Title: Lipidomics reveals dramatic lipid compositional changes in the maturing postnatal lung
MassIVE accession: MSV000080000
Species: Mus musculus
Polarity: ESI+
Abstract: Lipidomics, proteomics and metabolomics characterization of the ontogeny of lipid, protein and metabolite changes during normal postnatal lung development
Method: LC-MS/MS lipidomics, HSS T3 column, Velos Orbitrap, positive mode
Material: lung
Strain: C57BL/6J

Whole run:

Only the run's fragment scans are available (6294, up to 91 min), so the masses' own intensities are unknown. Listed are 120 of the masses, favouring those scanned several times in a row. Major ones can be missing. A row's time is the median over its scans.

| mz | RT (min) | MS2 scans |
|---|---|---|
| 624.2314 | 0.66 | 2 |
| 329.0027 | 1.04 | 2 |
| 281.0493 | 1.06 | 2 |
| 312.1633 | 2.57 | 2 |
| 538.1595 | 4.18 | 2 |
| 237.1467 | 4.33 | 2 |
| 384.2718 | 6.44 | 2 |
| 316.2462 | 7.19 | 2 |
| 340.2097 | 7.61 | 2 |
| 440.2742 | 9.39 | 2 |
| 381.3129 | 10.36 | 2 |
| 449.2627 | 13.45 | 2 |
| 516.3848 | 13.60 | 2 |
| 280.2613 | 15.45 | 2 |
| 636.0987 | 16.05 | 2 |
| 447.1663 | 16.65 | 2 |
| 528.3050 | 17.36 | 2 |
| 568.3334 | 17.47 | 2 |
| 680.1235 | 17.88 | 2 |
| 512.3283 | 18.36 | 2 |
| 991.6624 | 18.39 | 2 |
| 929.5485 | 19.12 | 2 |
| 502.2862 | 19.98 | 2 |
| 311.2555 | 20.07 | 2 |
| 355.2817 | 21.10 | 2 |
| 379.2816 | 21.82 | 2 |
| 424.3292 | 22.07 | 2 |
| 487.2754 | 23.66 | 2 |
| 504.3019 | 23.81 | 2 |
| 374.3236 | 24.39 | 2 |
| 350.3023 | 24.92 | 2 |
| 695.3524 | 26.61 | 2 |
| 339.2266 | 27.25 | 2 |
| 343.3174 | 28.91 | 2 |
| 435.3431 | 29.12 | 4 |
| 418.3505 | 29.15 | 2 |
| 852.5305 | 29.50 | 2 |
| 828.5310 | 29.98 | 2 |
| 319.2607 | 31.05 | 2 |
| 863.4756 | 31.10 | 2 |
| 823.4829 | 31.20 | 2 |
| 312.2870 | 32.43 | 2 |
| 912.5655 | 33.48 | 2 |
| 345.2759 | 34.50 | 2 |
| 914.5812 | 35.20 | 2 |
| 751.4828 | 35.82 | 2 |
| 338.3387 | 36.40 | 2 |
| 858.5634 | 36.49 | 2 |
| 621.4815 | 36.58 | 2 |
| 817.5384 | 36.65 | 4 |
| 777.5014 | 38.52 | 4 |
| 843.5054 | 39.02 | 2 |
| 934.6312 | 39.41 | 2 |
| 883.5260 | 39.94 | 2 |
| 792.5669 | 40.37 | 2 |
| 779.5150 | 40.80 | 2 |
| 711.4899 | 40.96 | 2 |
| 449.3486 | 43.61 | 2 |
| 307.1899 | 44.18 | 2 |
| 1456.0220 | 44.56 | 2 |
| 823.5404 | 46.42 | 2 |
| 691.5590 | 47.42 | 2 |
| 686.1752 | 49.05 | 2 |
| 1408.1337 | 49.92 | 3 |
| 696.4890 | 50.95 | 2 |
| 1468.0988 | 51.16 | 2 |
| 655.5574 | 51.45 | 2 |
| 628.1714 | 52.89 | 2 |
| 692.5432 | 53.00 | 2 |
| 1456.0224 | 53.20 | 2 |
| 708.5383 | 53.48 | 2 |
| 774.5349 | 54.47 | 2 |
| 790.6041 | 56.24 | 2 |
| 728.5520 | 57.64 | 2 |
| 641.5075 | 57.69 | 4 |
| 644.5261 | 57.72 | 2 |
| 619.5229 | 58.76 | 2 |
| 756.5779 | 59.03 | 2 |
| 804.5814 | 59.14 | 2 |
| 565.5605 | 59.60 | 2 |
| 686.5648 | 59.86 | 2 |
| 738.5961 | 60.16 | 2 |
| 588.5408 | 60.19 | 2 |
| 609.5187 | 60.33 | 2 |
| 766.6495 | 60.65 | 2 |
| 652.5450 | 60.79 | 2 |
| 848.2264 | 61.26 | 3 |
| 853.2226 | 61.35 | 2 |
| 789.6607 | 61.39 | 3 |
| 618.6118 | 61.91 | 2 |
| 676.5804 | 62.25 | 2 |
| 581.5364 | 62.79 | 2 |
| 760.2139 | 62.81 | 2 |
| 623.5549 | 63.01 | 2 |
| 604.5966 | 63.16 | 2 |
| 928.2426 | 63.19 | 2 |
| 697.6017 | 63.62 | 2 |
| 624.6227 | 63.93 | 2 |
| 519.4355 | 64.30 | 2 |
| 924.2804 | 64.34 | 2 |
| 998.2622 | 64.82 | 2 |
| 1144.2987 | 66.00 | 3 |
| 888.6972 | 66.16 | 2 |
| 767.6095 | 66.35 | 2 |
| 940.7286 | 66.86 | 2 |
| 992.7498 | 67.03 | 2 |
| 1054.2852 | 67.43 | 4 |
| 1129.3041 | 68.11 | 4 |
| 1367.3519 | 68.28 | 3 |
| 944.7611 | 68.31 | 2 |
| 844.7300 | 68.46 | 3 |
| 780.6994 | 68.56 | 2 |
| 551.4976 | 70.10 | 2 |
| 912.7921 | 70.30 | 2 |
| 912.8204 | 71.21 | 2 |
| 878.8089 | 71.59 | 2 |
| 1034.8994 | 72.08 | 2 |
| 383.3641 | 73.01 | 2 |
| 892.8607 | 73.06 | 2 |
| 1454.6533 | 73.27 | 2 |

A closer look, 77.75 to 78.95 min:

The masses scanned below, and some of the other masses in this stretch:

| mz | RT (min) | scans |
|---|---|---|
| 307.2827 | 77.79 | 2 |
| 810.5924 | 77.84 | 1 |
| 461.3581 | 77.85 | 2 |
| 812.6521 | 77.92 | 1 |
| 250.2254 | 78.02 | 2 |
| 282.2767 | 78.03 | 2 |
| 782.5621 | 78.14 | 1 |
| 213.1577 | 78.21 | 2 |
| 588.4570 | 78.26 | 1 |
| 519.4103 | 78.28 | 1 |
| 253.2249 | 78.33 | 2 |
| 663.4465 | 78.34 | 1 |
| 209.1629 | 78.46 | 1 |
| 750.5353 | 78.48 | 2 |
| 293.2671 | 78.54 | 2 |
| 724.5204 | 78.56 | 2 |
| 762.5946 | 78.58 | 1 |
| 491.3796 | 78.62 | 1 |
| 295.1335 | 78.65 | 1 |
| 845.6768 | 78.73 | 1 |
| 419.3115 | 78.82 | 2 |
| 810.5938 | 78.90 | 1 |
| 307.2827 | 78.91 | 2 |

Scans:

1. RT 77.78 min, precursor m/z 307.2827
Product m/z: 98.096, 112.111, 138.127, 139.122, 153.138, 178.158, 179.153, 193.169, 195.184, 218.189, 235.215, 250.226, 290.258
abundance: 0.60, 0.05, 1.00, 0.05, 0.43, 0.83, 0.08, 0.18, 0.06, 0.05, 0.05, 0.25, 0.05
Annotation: Likely formula C18H34N4 ([M+H]+, ion C18H35N4+). (p = 0.99).
Chance of each structure for C18H34N4 [M+H]+:
- CC1(C)CC(=NN=C2CC(C)(C)NC(C)(C)C2)CC(C)(C)N1 22%
- CCC1CC(=NN=C2CC(C)(C)NC(C)(C)C2)CC(C)(C)N1 9%
- not listed 69%

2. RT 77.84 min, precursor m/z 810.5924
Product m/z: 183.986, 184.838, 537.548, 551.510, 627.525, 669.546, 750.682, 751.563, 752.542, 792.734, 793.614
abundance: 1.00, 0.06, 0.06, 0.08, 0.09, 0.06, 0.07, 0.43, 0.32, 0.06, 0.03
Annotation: Tentative composition C46H85NO8P+. Much of the strong signal is not assigned to this ion.

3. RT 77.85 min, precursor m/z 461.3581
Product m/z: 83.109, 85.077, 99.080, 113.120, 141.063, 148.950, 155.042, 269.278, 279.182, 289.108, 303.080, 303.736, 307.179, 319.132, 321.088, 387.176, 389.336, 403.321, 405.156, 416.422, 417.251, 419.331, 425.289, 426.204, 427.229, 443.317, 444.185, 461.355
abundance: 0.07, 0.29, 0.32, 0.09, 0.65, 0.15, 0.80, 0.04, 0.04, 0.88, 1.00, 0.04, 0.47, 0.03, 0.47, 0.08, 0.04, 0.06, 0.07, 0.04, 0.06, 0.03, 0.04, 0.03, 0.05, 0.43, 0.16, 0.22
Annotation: The ion is C29H49O4+. This scan alone may not settle the call. Much of the strong signal is not assigned to this ion.

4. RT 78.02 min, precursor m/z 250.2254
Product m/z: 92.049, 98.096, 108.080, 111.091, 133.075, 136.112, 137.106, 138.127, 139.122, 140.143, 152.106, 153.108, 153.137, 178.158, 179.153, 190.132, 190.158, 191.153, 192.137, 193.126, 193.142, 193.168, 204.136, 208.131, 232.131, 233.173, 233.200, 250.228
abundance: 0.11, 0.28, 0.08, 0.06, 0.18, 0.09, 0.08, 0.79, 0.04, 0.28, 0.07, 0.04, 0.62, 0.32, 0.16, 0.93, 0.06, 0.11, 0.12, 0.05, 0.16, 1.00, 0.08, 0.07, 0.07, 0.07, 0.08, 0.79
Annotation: Neutral losses: C3H9N to 191.153. Fragments with one fitting formula: 153.137 C9H17N2+, 140.143 C9H18N+, 138.127 C9H16N+, 98.096 C6H12N+, 92.049 C6H6N+.

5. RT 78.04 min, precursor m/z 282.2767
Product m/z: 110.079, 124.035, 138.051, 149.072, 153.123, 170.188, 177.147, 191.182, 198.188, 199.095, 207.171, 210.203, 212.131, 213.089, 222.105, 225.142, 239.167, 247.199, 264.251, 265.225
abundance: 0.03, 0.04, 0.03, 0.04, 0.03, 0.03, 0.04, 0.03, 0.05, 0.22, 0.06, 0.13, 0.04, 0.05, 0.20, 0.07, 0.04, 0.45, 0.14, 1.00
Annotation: Tentative composition C18H36NO+. Much of the strong signal is not assigned to this ion.

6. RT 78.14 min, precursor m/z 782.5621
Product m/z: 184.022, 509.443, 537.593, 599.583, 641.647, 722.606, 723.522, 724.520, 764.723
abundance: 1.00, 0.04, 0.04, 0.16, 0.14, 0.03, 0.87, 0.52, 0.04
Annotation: Tentatively the lipid PC 36:4 (C44H80NO8P, [M+H]+). (p = 0.55)

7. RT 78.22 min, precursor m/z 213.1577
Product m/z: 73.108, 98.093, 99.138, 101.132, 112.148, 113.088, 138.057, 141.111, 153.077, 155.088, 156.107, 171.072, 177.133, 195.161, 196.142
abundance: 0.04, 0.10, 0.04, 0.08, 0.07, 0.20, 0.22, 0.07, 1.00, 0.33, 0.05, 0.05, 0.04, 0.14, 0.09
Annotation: Tentative composition C11H21N2O2+. (p = 0.74)

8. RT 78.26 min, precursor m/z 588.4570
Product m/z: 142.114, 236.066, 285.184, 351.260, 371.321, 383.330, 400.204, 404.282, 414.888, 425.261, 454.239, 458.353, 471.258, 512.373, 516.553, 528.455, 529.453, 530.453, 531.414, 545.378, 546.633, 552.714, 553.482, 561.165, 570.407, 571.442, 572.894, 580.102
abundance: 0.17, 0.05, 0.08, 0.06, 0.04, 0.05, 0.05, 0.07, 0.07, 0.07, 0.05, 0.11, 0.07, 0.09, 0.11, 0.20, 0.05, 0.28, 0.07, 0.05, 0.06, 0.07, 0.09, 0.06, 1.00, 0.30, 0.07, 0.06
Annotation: Tentative composition C36H62NO5+.

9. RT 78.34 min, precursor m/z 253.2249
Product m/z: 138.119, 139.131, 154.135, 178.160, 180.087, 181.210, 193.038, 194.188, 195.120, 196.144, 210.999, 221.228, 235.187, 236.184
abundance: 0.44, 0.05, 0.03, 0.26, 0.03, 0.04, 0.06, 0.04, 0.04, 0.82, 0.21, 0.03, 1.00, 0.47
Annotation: The ion is C15H29N2O+. This scan alone may not settle the call. Much of the strong signal is not assigned to this ion.

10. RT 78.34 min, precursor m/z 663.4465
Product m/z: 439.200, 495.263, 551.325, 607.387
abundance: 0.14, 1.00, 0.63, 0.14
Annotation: Likely Tris(2,4-di-tert-butylphenyl)phosphate, CC(C)(C)c1ccc(OP(=O)(Oc2ccc(C(C)(C)C)cc2C(C)(C)C)Oc2ccc(C(C)(C)C)cc2C(C)(C)C)c(C(C)(C)C)c1 or a close isomer (C42H63O4P, [M+H]+). (p = 0.75). Class: Organic phosphoric acids and derivatives.
Chance of each structure for C42H63O4P [M+H]+:
- Tris(2,4-di-tert-butylphenyl)phosphate, CC(C)(C)c1ccc(OP(=O)(Oc2ccc(C(C)(C)C)cc2C(C)(C)C)Oc2ccc(C(C)(C)C)cc2C(C)(C)C)c(C(C)(C)C)c1 40%
- tris(3,5-ditert-butylphenyl) phosphate, CC(C)(C)c1cc(OP(=O)(Oc2cc(C(C)(C)C)cc(C(C)(C)C)c2)Oc2cc(C(C)(C)C)cc(C(C)(C)C)c2)cc(C(C)(C)C)c1 4%
- not listed 56%

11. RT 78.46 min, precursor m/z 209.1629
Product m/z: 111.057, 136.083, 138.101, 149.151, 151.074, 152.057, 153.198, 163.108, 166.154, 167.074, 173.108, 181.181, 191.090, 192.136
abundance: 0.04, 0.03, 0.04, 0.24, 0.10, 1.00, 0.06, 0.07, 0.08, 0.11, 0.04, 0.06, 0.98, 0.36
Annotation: The ion is C12H21N2O+. This scan alone may not settle the call. Much of the strong signal is not assigned to this ion.

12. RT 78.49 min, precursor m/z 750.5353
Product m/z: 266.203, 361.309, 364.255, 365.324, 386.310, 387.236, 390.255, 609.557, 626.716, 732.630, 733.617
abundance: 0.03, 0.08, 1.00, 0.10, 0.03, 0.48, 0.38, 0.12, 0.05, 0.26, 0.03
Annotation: Tentative composition C43H77NO7P+.

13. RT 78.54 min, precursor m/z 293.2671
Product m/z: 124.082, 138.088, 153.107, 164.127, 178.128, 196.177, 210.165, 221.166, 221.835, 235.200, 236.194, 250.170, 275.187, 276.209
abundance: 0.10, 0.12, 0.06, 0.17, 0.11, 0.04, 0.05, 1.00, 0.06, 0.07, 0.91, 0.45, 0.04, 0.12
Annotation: The ion is C17H33N4+. This scan alone may not settle the call. Much of the strong signal is not assigned to this ion.

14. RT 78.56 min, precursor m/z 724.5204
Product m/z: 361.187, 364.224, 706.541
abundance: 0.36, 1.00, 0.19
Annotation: Tentative composition C41H75NO7P+. (p = 0.59)

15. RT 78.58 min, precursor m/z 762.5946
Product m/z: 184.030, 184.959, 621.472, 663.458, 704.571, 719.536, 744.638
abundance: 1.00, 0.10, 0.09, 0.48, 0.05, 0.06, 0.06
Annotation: Tentative composition C42H85NO8P+. (p = 0.51)

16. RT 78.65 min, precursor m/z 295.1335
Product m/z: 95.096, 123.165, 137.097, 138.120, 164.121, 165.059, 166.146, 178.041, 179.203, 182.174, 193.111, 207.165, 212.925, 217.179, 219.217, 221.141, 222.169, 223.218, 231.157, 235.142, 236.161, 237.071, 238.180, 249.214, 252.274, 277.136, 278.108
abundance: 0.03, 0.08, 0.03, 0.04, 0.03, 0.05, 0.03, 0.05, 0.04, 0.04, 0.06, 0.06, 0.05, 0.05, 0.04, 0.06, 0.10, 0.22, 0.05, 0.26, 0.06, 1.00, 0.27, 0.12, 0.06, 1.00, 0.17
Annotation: Reads as siloxane background ion. This scan alone may not settle the call. (p = 0.93)

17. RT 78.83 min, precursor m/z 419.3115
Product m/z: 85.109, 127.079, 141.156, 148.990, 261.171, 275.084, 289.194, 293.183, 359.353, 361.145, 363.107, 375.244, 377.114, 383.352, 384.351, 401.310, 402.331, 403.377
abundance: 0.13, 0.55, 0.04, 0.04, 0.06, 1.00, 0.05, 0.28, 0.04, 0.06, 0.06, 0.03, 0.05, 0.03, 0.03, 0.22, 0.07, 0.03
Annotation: The ion is C26H43O4+. This scan alone may not settle the call. Much of the strong signal is not assigned to this ion.

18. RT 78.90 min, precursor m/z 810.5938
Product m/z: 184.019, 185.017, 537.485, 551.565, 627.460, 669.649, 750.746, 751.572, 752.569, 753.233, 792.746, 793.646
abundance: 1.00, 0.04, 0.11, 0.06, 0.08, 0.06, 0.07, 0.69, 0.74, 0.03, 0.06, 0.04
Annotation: Tentative composition C46H85NO8P+. Much of the strong signal is not assigned to this ion.

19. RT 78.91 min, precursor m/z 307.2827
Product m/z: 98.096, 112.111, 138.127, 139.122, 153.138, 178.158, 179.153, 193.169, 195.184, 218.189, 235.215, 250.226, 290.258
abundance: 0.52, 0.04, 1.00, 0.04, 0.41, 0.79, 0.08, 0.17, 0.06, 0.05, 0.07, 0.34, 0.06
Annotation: Likely formula C18H34N4 ([M+H]+, ion C18H35N4+). (p = 0.99).
Chance of each structure for C18H34N4 [M+H]+:
- CC1(C)CC(=NN=C2CC(C)(C)NC(C)(C)C2)CC(C)(C)N1 22%
- CCC1CC(=NN=C2CC(C)(C)NC(C)(C)C2)CC(C)(C)N1 9%
- not listed 69%

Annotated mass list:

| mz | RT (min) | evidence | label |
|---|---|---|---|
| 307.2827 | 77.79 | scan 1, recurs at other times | probably C18H34N4 [M+H]+ (perhaps background, or a peak's tail) |
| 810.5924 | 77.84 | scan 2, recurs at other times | tentatively C46H85NO8P+ (the spectrum may be mixed) (perhaps background, or a peak's tail) |
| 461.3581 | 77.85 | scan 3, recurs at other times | probably C29H49O4+ (the spectrum may be mixed) (perhaps background, or a peak's tail) |
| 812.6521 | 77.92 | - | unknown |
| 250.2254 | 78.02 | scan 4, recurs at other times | unknown (perhaps background, or a peak's tail) |
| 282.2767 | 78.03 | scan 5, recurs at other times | tentatively C18H36NO+ (the spectrum may be mixed) (perhaps background, or a peak's tail) |
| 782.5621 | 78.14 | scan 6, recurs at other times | tentatively PC 36:4, C44H80NO8P [M+H]+ (perhaps background, or a peak's tail) |
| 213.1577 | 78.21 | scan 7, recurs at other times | tentatively C11H21N2O2+ (perhaps background, or a peak's tail) |
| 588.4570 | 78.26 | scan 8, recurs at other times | tentatively C36H62NO5+ (perhaps background, or a peak's tail) |
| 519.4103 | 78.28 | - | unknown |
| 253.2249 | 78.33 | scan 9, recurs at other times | probably C15H29N2O+ (the spectrum may be mixed) (perhaps background, or a peak's tail) |
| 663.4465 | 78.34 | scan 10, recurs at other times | likely Tris(2,4-di-tert-butylphenyl)phosphate or an isomer, C42H63O4P [M+H]+, usually a lab contaminant (perhaps background, or a peak's tail) |
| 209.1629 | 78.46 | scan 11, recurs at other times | probably C12H21N2O+ (the spectrum may be mixed) (perhaps background, or a peak's tail) |
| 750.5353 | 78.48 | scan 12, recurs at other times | tentatively C43H77NO7P+ (perhaps background, or a peak's tail) |
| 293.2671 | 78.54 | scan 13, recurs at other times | probably C17H33N4+ (the spectrum may be mixed) (perhaps background, or a peak's tail) |
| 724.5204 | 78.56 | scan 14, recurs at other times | tentatively C41H75NO7P+ (perhaps background, or a peak's tail) |
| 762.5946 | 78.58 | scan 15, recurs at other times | tentatively C42H85NO8P+ (perhaps background, or a peak's tail) |
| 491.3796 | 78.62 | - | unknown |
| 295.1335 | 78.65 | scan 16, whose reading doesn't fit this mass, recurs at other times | unknown (perhaps background, or a peak's tail) |
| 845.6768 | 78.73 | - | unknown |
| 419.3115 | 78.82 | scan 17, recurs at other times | probably C26H43O4+ (the spectrum may be mixed) (perhaps background, or a peak's tail) |
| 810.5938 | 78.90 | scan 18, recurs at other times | tentatively C46H85NO8P+ (the spectrum may be mixed) (perhaps background, or a peak's tail) |
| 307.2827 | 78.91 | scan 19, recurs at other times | probably C18H34N4 [M+H]+ (perhaps background, or a peak's tail) |